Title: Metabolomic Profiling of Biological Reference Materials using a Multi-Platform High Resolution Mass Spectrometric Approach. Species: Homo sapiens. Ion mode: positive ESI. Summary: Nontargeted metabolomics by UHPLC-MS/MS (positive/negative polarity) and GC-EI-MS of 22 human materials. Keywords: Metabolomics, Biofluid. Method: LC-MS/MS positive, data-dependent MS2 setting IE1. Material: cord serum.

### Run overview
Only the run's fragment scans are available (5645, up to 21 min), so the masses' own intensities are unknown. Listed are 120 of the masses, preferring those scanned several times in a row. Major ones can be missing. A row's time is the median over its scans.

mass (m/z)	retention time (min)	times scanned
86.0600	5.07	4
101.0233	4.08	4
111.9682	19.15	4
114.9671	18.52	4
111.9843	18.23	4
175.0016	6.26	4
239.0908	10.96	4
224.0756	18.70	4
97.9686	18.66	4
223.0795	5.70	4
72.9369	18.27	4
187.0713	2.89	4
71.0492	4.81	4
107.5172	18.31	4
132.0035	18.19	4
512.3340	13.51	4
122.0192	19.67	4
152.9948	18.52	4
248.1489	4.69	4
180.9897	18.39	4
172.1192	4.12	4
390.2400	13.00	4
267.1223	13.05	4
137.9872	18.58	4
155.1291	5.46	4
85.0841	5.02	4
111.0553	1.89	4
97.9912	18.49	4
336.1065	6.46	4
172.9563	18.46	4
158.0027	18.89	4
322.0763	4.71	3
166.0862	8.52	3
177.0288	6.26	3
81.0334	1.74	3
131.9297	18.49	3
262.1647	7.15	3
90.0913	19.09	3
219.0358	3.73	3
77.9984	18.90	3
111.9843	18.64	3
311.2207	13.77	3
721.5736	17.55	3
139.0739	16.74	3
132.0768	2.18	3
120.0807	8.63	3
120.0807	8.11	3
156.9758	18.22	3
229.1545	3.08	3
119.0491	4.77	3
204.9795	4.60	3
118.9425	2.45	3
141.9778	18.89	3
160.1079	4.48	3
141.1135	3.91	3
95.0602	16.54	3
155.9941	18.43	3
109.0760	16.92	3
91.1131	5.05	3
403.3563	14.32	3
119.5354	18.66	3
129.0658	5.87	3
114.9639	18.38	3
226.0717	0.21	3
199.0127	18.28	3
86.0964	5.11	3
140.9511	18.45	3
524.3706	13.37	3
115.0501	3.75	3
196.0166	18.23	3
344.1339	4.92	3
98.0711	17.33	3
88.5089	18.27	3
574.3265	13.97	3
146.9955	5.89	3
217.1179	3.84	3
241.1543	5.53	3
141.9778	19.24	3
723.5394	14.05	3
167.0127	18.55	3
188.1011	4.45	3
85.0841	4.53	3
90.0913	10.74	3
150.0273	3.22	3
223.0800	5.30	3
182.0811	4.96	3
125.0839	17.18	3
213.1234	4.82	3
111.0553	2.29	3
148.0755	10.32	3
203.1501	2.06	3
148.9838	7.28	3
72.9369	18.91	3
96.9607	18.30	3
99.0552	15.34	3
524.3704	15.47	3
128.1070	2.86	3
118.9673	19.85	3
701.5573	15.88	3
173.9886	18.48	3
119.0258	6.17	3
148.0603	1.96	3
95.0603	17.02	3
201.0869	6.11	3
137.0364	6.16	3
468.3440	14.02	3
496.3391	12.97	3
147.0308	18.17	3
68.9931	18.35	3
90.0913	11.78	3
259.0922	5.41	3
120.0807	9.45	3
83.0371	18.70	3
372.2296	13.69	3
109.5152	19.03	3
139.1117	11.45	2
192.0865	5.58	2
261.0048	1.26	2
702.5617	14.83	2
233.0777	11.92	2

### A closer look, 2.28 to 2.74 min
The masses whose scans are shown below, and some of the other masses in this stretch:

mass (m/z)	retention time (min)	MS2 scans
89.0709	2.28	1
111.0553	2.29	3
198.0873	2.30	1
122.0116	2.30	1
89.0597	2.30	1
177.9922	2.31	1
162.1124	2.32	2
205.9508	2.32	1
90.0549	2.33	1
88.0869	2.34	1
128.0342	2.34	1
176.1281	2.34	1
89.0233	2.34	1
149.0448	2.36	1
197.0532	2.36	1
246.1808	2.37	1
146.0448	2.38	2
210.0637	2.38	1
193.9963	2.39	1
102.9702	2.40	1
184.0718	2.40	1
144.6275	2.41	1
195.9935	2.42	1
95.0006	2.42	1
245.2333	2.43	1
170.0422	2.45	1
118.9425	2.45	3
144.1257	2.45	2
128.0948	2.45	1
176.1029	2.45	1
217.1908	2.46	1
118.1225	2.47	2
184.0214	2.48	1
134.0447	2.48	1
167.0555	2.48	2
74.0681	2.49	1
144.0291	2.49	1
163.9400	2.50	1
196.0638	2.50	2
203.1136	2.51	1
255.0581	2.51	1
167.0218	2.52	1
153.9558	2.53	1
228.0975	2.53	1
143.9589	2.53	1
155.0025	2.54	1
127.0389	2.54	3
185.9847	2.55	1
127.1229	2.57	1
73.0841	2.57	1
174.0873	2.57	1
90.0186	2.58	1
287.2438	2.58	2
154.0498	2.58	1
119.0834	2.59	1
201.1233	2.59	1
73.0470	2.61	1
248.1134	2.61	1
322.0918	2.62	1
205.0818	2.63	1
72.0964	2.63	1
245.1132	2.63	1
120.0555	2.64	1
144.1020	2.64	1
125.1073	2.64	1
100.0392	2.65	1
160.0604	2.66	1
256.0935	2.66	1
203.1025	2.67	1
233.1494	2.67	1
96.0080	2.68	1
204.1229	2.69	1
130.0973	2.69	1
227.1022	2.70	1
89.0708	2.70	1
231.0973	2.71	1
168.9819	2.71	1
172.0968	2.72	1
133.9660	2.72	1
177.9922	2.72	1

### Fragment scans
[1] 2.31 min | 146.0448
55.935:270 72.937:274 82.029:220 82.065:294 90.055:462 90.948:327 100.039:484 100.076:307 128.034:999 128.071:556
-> Neutral losses: H2O to 128.034, CH2O2 to 100.039, CH2O2 + H2O to 82.029. Likely formula C5H7NO4 ([M+H]+, ion C5H8NO4+).

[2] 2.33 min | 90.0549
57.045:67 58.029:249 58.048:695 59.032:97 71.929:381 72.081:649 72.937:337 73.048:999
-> Neutral losses: CH4O to 58.029. Likely formula C3H7NO2 ([M+H]+, ion C3H8NO2+). Much of the strong signal is not assigned to this ion.

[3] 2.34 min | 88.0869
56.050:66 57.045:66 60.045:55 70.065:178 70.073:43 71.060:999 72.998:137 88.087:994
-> Likely formula C3H9N3 ([M+H]+, ion C3H10N3+).

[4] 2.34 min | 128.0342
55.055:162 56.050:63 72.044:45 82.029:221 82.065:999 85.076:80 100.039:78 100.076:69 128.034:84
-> Appears at about the same time as scan 1, and together they fit one molecule, C5H7NO4, as [M+H]+ there and [M+H-H2O]+ here. That would make the ion C5H6NO3+.

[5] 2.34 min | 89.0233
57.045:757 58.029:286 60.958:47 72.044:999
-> The ion is C3H5O3+. Much of the strong signal is not assigned to this ion.

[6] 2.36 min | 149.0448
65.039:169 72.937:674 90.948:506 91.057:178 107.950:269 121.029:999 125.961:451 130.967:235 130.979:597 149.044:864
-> No annotation.

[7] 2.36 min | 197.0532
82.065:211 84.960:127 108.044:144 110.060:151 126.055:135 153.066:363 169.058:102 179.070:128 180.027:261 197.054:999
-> Neutral losses: NH3 to 180.027, CO to 169.058. Likely formula C6H10N2O4 ([M+Na]+, ion C6H10N2NaO4+). Class: Carboxylic acids and derivatives. This scan alone may not settle the call.
Candidates for C6H10N2O4 [M+Na]+, with the chance of each:
  5-amino-2-formamido-5-oxopentanoic acid, NC(=O)CCC(NC=O)C(=O)O (in silico), p=0.18
  4,4-diformamidobutanoic acid, O=CNC(CCC(=O)O)NC=O, p=0.03
  not listed, p=0.79

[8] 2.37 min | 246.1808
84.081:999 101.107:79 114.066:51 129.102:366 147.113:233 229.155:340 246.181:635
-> Likely formula C11H23N3O3 ([M+H]+, ion C11H24N3O3+).

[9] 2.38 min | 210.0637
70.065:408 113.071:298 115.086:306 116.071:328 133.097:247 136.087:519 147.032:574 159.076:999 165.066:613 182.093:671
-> Likely formula C6H12ClN3O3 ([M+H]+, ion C6H13ClN3O3+).
Candidates for C6H12ClN3O3 [M+H]+, with the chance of each:
  NC(CCCNC(=O)NCl)C(=O)O (in silico), p=0.23
  not listed, p=0.77

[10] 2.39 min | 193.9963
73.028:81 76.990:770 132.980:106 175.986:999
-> Neutral losses: H2O to 175.986. Formula candidates: C4H5ClN3O4+ 0.64. If right, neutral C4H4ClN3O4, [M+H]+.

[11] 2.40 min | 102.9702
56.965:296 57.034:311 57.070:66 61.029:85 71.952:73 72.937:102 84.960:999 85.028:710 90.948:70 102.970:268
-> Reads as inorganic or metal-containing ion.

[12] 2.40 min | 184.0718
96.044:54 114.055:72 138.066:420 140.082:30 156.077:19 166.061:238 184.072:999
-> Likely formula C7H9N3O3 ([M+H]+, ion C7H10N3O3+).

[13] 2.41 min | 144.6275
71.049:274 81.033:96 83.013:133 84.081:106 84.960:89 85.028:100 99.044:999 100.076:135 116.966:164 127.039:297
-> No annotation.

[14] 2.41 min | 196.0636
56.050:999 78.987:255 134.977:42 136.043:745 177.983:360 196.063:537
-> Likely formula C6H13NO4S ([M+H]+, ion C6H14NO4S+). Class: Carboxylic acids and derivatives.
Candidates for C6H13NO4S [M+H]+, with the chance of each:
  methyl 2-amino-4-methylsulfonylbutanoate, COC(=O)C(N)CCS(C)(=O)=O, p=0.43
  not listed, p=0.57

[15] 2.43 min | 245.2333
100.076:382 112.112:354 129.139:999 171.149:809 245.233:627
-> N1-acetylspermine, C12H28N4O, [M+H]+, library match (level 2). SMILES C(CCCNCCCN)NCCCN=C(C)O

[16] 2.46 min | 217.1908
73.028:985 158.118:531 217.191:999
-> The ion is C11H25N2O2+.
Candidates for C11H25N2O2 [M]+, with the chance of each:
  CCC(C)C(N)C(=O)OCC[N+](C)(C)C (in silico), p=0.07
  CC(C)CC(N)C(=O)OCC[N+](C)(C)C (in silico), p=0.06
  not listed, p=0.87

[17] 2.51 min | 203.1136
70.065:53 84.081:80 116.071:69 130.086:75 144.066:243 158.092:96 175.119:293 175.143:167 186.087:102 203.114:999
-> The ion is C7H15N4O3+.

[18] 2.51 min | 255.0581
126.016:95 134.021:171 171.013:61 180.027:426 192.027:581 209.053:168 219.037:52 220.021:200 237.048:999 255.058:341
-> Neutral losses: H2O to 237.048, H2O + NH3 to 220.021, CH2O2 to 209.053, C2H5NO2 to 180.027. Tentative composition C8H12N2NaO6+.

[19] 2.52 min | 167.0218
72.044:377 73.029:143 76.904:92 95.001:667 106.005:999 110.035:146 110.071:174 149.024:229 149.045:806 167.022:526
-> Small ions: 73.029 C3H5O2+, 72.044 C3H6NO+.

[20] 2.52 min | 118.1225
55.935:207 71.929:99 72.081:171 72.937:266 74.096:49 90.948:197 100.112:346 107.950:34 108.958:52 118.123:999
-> Neutral losses: H2O to 100.112, C2H6O to 72.081. The ion is C6H16NO+.

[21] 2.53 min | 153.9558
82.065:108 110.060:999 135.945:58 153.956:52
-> Reads as inorganic or metal-containing ion. This scan alone may not settle the call.

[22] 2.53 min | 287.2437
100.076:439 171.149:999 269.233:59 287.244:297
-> Likely N1,N12-Diacetylspermine, CC(=O)NCCCNCCCCNCCCNC(C)=O (C14H30N4O2, [M+H]+).
Candidates for C14H30N4O2 [M+H]+, with the chance of each:
  N1,N12-Diacetylspermine, CC(=O)NCCCNCCCCNCCCNC(C)=O, p=0.72
  not listed, p=0.28

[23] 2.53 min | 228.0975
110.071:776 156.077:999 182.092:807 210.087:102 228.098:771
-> Neutral losses: H2O to 210.087, CH2O2 to 182.092. Likely 2-(1-carboxyethylamino)-3-(1H-imidazol-5-yl)propanoic acid, CC(NC(Cc1cnc[nH]1)C(=O)O)C(=O)O or a close isomer (C9H13N3O4, [M+H]+). Class: Carboxylic acids and derivatives.

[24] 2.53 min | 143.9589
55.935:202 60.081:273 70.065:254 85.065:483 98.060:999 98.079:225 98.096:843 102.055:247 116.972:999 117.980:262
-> Reads as inorganic or metal-containing ion. This scan alone may not settle the call.

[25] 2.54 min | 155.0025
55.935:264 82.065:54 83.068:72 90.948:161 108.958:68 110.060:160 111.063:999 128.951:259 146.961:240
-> Reads as inorganic or metal-containing ion. This scan alone may not settle the call.

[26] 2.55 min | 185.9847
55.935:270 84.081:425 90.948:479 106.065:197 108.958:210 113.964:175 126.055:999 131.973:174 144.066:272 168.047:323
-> No confident match or formula.

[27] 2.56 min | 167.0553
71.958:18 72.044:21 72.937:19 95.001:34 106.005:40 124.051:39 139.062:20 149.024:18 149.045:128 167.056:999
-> Reads as siloxane background ion.

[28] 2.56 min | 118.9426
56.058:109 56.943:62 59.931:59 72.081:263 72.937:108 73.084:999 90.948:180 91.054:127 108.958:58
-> Reads as inorganic or metal-containing ion.

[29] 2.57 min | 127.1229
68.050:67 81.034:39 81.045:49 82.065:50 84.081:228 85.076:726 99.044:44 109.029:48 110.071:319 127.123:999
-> Neutral losses: C3H6 to 85.076. Likely N,N'-Diisopropylcarbodiimide, CC(C)N=C=NC(C)C (C7H14N2, [M+H]+).
Candidates for C7H14N2 [M+H]+, with the chance of each:
  N,N'-Diisopropylcarbodiimide, CC(C)N=C=NC(C)C, p=0.72
  not listed, p=0.28

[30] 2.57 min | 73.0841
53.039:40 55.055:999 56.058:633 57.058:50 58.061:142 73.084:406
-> Neutral losses: NH3 to 56.058. The ion is C4H10N+. The selected precursor is its M+1 isotope peak.

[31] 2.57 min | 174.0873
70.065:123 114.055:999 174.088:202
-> The ion is C6H12N3O3+.
Candidates for C6H11N3O3 [M+H]+, with the chance of each:
  2-oxoarginine, N=C(N)NCCCC(=O)C(=O)O, p=0.41
  not listed, p=0.59

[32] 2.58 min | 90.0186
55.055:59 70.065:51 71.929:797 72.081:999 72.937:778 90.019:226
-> Tentative composition C2H4NO3+. Much of the strong signal is not assigned to this ion.

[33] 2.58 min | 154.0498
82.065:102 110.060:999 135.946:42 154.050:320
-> The ion is C7H8NO3+.

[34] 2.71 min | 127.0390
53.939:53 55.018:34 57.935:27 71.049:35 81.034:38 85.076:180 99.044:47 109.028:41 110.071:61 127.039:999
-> Neutral losses: H2O to 109.028, CO to 99.044, CH2O2 to 81.034. The ion is C6H7O3+.

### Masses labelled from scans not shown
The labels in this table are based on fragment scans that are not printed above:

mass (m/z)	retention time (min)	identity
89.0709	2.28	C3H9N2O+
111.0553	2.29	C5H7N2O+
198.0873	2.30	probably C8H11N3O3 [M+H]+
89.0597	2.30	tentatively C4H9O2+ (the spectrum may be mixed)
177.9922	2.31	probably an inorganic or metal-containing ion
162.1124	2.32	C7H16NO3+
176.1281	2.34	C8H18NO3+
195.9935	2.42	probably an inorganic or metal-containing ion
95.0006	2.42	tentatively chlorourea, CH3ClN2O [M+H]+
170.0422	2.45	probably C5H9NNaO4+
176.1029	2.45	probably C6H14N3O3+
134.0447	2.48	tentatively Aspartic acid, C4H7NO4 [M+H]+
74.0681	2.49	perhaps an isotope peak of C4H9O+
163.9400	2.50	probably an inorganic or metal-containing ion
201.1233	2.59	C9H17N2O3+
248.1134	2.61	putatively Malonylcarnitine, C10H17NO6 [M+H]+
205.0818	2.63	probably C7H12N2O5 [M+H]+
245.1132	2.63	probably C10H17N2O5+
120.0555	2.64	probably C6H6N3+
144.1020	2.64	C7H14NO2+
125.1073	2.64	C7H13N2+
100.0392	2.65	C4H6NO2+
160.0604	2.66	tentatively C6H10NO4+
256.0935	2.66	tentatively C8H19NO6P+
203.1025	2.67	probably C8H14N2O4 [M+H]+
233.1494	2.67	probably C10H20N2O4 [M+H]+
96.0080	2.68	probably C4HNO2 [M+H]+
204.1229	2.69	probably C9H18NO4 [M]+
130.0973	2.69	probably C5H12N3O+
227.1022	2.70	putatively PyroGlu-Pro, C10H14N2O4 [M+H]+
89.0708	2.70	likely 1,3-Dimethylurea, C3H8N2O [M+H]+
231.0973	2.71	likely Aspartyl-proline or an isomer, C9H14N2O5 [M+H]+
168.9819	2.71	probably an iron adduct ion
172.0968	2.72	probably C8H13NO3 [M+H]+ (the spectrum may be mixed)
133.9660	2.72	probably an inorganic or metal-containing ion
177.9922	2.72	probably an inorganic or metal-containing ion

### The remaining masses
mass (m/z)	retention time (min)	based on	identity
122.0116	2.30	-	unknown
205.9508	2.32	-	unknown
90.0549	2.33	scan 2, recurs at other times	probably C3H7NO2 [M+H]+ (the spectrum may be mixed) (perhaps background, or a peak's tail)
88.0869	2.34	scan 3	probably C3H9N3 [M+H]+
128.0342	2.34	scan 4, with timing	probably [M+H-H2O]+ of the molecule that gives 146.0448 (C5H7NO4)
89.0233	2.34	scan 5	probably C3H5O3+ (the spectrum may be mixed)
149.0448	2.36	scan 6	unknown
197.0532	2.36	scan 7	probably C6H10N2O4 [M+Na]+
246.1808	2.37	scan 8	probably C11H23N3O3 [M+H]+
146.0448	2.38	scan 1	probably C5H7NO4 [M+H]+
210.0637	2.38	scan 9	probably C6H12ClN3O3 [M+H]+
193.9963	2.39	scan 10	unknown
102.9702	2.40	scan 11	probably an inorganic or metal-containing ion
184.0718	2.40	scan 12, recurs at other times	probably C7H9N3O3 [M+H]+ (perhaps background, or a peak's tail)
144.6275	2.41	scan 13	unknown
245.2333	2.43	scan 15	putatively N1-acetylspermine, C12H28N4O [M+H]+
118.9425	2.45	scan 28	probably an inorganic or metal-containing ion
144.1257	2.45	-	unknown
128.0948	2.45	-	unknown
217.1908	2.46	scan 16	C11H25N2O2+
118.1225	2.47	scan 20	probably C6H16NO+
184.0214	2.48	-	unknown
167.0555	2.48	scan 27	probably a siloxane background ion
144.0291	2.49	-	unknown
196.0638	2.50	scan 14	probably C6H13NO4S [M+H]+
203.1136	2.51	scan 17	C7H15N4O3+
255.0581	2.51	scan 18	tentatively C8H12N2NaO6+
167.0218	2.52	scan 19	unknown
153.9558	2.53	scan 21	probably an inorganic or metal-containing ion
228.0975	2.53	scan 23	likely 2-(1-carboxyethylamino)-3-(1H-imidazol-5-yl)propanoic acid or an isomer, C9H13N3O4 [M+H]+
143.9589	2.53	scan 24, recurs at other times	probably an inorganic or metal-containing ion (perhaps background, or a peak's tail)
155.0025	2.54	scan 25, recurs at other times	probably an inorganic or metal-containing ion (perhaps background, or a peak's tail)
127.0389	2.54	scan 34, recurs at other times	probably C6H7O3+ (perhaps background, or a peak's tail)
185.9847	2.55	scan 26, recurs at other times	unknown (perhaps background, or a peak's tail)
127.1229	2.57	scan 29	likely N,N'-Diisopropylcarbodiimide, C7H14N2 [M+H]+, usually a lab contaminant
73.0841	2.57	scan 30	perhaps an isotope peak of C4H10N+
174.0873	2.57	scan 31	C6H12N3O3+
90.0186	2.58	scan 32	tentatively C2H4NO3+ (the spectrum may be mixed)
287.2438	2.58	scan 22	likely N1,N12-Diacetylspermine, C14H30N4O2 [M+H]+
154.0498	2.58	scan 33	C7H8NO3+
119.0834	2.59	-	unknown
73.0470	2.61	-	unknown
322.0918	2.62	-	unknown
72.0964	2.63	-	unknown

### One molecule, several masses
- At 2.38 min, 2 masses probably come from one molecule, C5H7NO4: 146.0448 [M+H]+ and 128.0342 [M+H-H2O]+.